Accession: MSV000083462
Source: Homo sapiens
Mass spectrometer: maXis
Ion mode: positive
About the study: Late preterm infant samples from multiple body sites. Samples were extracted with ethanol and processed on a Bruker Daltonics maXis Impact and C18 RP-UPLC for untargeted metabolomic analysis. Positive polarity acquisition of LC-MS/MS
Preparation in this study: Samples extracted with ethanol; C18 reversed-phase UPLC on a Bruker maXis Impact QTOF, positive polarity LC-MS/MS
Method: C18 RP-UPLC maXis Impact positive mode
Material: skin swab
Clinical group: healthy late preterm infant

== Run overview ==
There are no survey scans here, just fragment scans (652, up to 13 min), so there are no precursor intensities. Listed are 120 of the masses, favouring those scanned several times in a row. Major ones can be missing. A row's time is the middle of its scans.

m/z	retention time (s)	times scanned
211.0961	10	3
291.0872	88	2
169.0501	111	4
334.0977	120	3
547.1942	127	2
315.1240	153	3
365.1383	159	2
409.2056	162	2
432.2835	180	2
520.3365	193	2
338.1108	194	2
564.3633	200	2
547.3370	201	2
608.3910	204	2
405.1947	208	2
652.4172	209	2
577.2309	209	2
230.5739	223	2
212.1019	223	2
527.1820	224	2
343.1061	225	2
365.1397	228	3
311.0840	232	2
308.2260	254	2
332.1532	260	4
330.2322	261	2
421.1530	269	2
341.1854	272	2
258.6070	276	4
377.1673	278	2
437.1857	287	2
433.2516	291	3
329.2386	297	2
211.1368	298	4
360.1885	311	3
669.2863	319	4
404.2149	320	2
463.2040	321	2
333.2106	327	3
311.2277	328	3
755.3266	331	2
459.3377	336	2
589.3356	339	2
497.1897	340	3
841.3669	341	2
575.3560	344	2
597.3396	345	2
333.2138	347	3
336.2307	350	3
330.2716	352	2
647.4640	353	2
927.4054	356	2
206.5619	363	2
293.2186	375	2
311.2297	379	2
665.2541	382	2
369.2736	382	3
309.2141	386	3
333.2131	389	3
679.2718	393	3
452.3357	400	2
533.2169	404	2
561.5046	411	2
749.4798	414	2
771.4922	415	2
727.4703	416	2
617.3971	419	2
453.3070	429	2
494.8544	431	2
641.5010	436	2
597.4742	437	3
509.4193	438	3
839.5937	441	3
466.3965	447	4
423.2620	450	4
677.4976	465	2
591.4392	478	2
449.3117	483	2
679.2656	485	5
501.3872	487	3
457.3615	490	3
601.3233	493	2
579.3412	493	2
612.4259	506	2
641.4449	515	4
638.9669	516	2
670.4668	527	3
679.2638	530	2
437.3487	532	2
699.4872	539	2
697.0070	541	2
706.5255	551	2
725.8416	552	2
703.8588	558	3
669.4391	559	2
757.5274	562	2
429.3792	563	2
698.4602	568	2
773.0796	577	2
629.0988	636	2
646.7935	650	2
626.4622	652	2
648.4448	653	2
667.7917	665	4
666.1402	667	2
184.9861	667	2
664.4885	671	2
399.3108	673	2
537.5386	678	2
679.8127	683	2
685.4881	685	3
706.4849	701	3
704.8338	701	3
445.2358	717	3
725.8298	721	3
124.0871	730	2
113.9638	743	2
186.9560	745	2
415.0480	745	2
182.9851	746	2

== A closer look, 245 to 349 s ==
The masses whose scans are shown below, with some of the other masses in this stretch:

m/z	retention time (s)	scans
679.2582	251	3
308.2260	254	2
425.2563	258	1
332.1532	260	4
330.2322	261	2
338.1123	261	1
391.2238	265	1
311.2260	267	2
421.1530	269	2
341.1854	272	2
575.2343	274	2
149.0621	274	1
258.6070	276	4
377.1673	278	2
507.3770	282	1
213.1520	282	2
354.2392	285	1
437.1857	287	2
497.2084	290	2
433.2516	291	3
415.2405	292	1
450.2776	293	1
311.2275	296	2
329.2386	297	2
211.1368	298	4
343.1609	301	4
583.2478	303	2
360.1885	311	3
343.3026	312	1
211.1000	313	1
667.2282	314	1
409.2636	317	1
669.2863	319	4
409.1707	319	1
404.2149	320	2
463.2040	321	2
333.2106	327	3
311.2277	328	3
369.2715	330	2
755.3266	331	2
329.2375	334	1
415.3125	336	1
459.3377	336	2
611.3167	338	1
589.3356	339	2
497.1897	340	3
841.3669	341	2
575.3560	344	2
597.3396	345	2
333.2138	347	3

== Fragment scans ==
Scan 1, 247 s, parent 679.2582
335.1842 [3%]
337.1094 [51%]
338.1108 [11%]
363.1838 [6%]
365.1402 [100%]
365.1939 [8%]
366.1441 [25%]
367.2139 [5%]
Tentative formulas, best first: C33H43O15+ 0.36; C31H44NaO15+ 0.10.

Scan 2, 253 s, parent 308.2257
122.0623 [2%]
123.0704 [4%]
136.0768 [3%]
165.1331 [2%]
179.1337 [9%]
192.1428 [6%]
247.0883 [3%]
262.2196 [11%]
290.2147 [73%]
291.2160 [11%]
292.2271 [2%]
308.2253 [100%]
Likely formula C18H29NO3 ([M+H]+, ion C18H30NO3+). A better scan would help confirm this. Confidence 0.85.
Peak formulas, by exact mass:
  136.0768 C8H10NO+ (loss of C10H20O2)
  262.2196 C17H28NO+ (loss of CH2O2)
  290.2147 C18H28NO2+ (loss of H2O)
  308.2253 C18H30NO3+ (precursor)

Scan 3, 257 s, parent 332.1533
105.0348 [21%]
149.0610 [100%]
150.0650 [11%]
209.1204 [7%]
Likely Diethylene glycol dibenzoate, O=C(OCCOCCOC(=O)c1ccccc1)c1ccccc1 (C18H18O5, [M+NH4]+). Confidence 0.77. Likely class: Benzene and substituted derivatives. A better scan would help confirm this.
Chance of each structure for C18H18O5 [M+NH4]+:
  Diethylene glycol dibenzoate, O=C(OCCOCCOC(=O)c1ccccc1)c1ccccc1 (77%)
  not listed (23%)
Peak formulas, by exact mass:
  105.0348 C7H5O+ benzoyl
  149.0610 C9H9O2+ (*CCOC(=O)c1ccccc1)

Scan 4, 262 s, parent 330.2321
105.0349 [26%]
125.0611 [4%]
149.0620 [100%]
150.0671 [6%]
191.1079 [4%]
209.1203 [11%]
Ion formula probably C17H32NO5+. A better scan would help confirm this. Much of the strong signal is not assigned to this ion.

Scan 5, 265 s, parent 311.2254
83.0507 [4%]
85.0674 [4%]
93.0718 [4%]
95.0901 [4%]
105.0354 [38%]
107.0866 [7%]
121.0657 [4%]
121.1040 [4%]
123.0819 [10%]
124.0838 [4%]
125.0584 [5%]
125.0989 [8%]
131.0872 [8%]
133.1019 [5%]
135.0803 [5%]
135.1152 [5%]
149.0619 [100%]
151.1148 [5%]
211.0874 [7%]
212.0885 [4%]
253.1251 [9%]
Ion formula probably C18H31O4+. Much of the strong signal is not assigned to this ion.

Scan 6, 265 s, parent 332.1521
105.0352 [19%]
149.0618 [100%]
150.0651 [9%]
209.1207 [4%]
Likely Diethylene glycol dibenzoate, O=C(OCCOCCOC(=O)c1ccccc1)c1ccccc1 (C18H18O5, [M+NH4]+). Confidence 0.82. Likely class: Benzene and substituted derivatives. A better scan would help confirm this.
Chance of each structure for C18H18O5 [M+NH4]+:
  Diethylene glycol dibenzoate, O=C(OCCOCCOC(=O)c1ccccc1)c1ccccc1 (82%)
  not listed (18%)
Peak formulas, by exact mass:
  105.0352 C7H5O+ benzoyl
  149.0618 C9H9O2+ (*CCOC(=O)c1ccccc1)

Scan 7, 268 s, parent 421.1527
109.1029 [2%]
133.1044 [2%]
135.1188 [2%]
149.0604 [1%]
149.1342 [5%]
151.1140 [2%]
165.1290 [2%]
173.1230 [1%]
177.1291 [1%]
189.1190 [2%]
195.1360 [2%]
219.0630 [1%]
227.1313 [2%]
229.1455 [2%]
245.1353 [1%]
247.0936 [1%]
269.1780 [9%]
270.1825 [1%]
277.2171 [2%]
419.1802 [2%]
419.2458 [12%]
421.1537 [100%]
Fragments with one fitting formula: 149.1342 C11H17+, 135.1188 C10H15+, 109.1029 C8H13+.

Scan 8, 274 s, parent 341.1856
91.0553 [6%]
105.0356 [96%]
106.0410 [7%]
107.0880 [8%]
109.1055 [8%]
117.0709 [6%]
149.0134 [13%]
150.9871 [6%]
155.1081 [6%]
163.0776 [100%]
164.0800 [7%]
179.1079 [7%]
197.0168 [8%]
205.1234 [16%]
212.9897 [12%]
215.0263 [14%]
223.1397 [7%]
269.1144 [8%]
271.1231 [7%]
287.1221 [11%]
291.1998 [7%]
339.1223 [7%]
Ion formula probably C20H30KO2+. Much of the strong signal is not assigned to this ion.

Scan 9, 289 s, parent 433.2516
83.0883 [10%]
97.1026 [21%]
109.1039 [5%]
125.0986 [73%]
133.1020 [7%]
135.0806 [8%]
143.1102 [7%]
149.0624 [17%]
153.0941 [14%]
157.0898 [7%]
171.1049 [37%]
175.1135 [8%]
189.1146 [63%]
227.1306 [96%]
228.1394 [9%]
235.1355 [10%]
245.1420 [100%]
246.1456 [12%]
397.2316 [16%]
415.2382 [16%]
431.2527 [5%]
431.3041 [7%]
Precursor loses H2O to 415.2382, 2 H2O to 397.2316. Fragments with one fitting formula: 97.1026 C7H13+.

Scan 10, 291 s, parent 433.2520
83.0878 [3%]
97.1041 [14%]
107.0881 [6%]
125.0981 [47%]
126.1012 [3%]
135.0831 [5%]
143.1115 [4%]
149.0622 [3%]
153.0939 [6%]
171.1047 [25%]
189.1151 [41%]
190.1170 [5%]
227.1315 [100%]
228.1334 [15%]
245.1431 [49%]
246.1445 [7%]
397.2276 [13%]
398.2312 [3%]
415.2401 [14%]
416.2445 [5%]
Precursor loses H2O to 415.2401, 2 H2O to 397.2276. Fragments with one fitting formula: 125.0981 C8H13O+.

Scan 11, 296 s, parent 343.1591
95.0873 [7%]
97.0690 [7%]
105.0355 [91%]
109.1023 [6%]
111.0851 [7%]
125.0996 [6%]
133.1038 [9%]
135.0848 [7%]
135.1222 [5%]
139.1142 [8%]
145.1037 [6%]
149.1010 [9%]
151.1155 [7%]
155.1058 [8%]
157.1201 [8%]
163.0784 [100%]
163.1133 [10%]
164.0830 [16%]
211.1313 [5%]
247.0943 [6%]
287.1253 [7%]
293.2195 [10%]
Ion formula probably C20H24ClN2O+. Much of the strong signal is not assigned to this ion.

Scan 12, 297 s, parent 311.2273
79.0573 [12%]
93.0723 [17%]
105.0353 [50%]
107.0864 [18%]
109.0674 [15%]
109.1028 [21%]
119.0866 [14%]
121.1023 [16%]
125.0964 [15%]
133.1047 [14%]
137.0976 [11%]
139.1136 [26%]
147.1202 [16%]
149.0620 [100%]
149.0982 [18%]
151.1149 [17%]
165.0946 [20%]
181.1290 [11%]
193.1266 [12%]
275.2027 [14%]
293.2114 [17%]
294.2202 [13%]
Fragments with one fitting formula: 121.1023 C9H13+, 109.1028 C8H13+, 107.0864 C8H11+.

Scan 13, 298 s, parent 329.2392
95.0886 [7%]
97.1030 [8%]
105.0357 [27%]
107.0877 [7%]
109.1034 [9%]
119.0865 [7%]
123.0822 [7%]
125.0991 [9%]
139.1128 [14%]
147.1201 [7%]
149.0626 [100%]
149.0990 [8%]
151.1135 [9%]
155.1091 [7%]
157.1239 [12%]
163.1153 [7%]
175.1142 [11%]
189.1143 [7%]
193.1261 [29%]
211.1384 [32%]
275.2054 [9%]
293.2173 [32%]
Precursor loses 2 H2O to 293.2173. Fragments with one fitting formula: 123.0822 C8H11O+, 97.1030 C7H13+.

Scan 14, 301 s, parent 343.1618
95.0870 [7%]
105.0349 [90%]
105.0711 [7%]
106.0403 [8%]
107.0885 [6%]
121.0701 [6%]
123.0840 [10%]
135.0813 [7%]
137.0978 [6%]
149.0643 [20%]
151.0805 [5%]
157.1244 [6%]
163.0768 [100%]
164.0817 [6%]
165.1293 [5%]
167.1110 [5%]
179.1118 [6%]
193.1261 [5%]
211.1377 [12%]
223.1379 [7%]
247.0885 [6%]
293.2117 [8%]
Ion formula probably C20H24ClN2O+. A better scan would help confirm this. Confidence 0.67.
Peak formulas, by exact mass:
  95.0870 C7H11+
  105.0349 C7H5O+
  105.0711 C8H9+
  135.0813 C9H11O+
  137.0978 C9H13O+
  165.1293 C11H17O+ (loss of C9H7ClN2)
  247.0885 C15H16ClO+ (loss of C5H8N2)

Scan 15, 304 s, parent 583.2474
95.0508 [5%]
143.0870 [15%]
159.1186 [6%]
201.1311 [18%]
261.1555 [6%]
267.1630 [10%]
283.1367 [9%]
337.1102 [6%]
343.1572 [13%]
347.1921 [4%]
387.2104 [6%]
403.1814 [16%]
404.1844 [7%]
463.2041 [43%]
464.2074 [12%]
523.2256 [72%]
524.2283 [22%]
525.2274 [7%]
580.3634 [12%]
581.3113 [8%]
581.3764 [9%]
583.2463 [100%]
Precursor loses C2H4O2 to 523.2256, C6H12O6 to 403.1814.

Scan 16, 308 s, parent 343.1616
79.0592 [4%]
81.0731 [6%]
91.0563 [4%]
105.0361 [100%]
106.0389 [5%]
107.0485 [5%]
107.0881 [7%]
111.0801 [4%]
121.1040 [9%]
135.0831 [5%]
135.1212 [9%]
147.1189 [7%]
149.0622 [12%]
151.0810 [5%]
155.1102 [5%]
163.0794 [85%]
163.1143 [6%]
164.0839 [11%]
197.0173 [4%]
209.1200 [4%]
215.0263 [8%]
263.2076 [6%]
Ion formula probably C20H24ClN2O+. A better scan would help confirm this. Confidence 0.64.
Peak formulas, by exact mass:
  107.0485 C7H7O+
  111.0801 C7H11O+
  147.1189 C11H15+ (loss of C9H9ClN2O)
  197.0173 C13H6Cl+ (loss of C7H18N2O)
  215.0263 C13H8ClO+ (loss of C7H16N2)

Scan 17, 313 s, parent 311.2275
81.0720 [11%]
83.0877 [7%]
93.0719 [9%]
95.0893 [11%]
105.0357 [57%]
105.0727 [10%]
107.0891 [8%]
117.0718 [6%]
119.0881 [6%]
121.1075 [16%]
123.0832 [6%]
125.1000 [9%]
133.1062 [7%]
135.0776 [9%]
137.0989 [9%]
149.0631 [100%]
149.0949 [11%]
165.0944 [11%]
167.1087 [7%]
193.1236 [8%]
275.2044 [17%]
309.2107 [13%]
Precursor loses 2 H2O to 275.2044. Fragments with one fitting formula: 93.0719 C7H9+.

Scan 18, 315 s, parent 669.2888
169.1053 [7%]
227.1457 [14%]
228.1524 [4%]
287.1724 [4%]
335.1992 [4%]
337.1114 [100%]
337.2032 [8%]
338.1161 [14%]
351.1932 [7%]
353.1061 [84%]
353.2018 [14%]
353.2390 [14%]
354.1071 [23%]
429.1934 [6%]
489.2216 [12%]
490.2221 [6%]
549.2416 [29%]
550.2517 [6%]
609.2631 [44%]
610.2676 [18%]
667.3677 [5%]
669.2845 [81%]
Precursor loses C2H4O2 to 609.2631, C6H12O6 to 489.2216.

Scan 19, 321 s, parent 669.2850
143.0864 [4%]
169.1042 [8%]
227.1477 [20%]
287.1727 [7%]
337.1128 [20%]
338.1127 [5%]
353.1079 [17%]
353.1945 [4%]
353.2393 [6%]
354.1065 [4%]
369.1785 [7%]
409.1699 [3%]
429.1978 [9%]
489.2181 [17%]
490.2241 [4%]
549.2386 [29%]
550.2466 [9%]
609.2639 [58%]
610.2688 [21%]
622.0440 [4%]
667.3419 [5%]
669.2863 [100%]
Precursor loses C2H4O2 to 609.2639, C6H12O6 to 489.2181.

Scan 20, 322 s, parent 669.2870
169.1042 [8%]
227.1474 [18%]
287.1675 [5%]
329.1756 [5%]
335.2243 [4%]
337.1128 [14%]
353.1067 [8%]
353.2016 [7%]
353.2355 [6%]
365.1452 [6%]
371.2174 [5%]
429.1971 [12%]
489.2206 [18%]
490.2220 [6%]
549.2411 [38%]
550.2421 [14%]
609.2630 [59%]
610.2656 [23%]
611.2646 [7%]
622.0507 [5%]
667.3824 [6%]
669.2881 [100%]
Precursor loses C2H4O2 to 609.2630, C6H12O6 to 489.2206.

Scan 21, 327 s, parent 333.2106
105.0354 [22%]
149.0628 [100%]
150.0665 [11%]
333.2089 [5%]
Ion formula probably C20H29O4+. A better scan would help confirm this. Much of the strong signal is not assigned to this ion.

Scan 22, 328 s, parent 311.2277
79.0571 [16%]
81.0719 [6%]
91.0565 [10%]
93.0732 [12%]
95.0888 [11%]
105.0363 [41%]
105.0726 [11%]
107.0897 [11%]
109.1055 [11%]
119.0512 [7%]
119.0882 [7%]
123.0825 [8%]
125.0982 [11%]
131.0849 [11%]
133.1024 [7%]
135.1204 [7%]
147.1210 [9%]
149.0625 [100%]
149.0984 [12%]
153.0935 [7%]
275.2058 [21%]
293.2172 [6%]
Precursor loses 2 H2O to 275.2058. Fragments with one fitting formula: 81.0719 C6H9+.

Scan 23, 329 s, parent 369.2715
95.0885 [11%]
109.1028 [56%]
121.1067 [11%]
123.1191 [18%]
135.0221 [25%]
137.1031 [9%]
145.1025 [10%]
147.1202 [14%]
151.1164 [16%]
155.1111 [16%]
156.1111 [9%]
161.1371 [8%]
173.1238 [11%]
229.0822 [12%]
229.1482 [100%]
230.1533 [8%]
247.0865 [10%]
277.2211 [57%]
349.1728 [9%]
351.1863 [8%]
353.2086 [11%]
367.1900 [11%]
Fragments with one fitting formula: 109.1028 C8H13+.

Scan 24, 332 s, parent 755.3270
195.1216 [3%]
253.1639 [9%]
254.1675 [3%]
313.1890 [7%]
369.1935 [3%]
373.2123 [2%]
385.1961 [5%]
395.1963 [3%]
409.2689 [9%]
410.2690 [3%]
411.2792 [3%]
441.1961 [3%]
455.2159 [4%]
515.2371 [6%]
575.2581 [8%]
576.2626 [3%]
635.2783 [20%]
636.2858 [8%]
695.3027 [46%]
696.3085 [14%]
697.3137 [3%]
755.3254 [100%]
Precursor loses C2H4O2 to 695.3027, C6H12O6 to 575.2581. Tentative formulas, best first: C38H52NaO14+ 0.09.

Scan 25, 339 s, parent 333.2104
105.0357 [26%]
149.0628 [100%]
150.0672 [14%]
Ion formula probably C20H29O4+. A better scan would help confirm this. Much of the strong signal is not assigned to this ion.

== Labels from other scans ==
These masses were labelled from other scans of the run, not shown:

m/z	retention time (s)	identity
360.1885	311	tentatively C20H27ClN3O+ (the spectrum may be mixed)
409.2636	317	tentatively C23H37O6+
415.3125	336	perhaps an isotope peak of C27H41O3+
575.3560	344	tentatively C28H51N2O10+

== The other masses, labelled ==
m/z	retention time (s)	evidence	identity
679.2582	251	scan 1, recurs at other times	unassigned (perhaps background, or a peak's tail)
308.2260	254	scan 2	probably C18H29NO3 [M+H]+
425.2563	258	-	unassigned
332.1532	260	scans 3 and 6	likely Diethylene glycol dibenzoate, C18H18O5 [M+NH4]+, usually a lab contaminant
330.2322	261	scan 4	tentatively C17H32NO5+ (the spectrum may be mixed)
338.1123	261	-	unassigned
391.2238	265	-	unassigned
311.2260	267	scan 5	tentatively C18H31O4+ (the spectrum may be mixed)
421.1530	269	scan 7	unassigned
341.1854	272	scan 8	tentatively C20H30KO2+ (the spectrum may be mixed)
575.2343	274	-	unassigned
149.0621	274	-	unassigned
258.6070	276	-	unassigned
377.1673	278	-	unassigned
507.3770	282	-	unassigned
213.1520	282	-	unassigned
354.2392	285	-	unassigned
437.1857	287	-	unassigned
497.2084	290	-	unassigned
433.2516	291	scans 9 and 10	unassigned
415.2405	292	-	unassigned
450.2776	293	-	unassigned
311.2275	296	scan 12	unassigned
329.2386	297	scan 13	unassigned
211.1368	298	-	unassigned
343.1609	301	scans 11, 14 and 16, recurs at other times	tentatively C20H24ClN2O+ (the spectrum may be mixed) (perhaps background, or a peak's tail)
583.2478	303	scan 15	unassigned
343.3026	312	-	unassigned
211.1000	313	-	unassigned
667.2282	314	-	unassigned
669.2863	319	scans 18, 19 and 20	unassigned
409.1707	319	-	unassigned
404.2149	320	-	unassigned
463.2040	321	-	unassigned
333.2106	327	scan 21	tentatively C20H29O4+ (the spectrum may be mixed)
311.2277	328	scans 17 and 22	unassigned
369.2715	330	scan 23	unassigned
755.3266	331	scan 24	unassigned
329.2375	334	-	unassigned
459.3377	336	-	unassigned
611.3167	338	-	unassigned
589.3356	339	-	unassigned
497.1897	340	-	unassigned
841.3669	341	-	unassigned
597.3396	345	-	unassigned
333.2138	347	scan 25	tentatively C20H29O4+ (the spectrum may be mixed)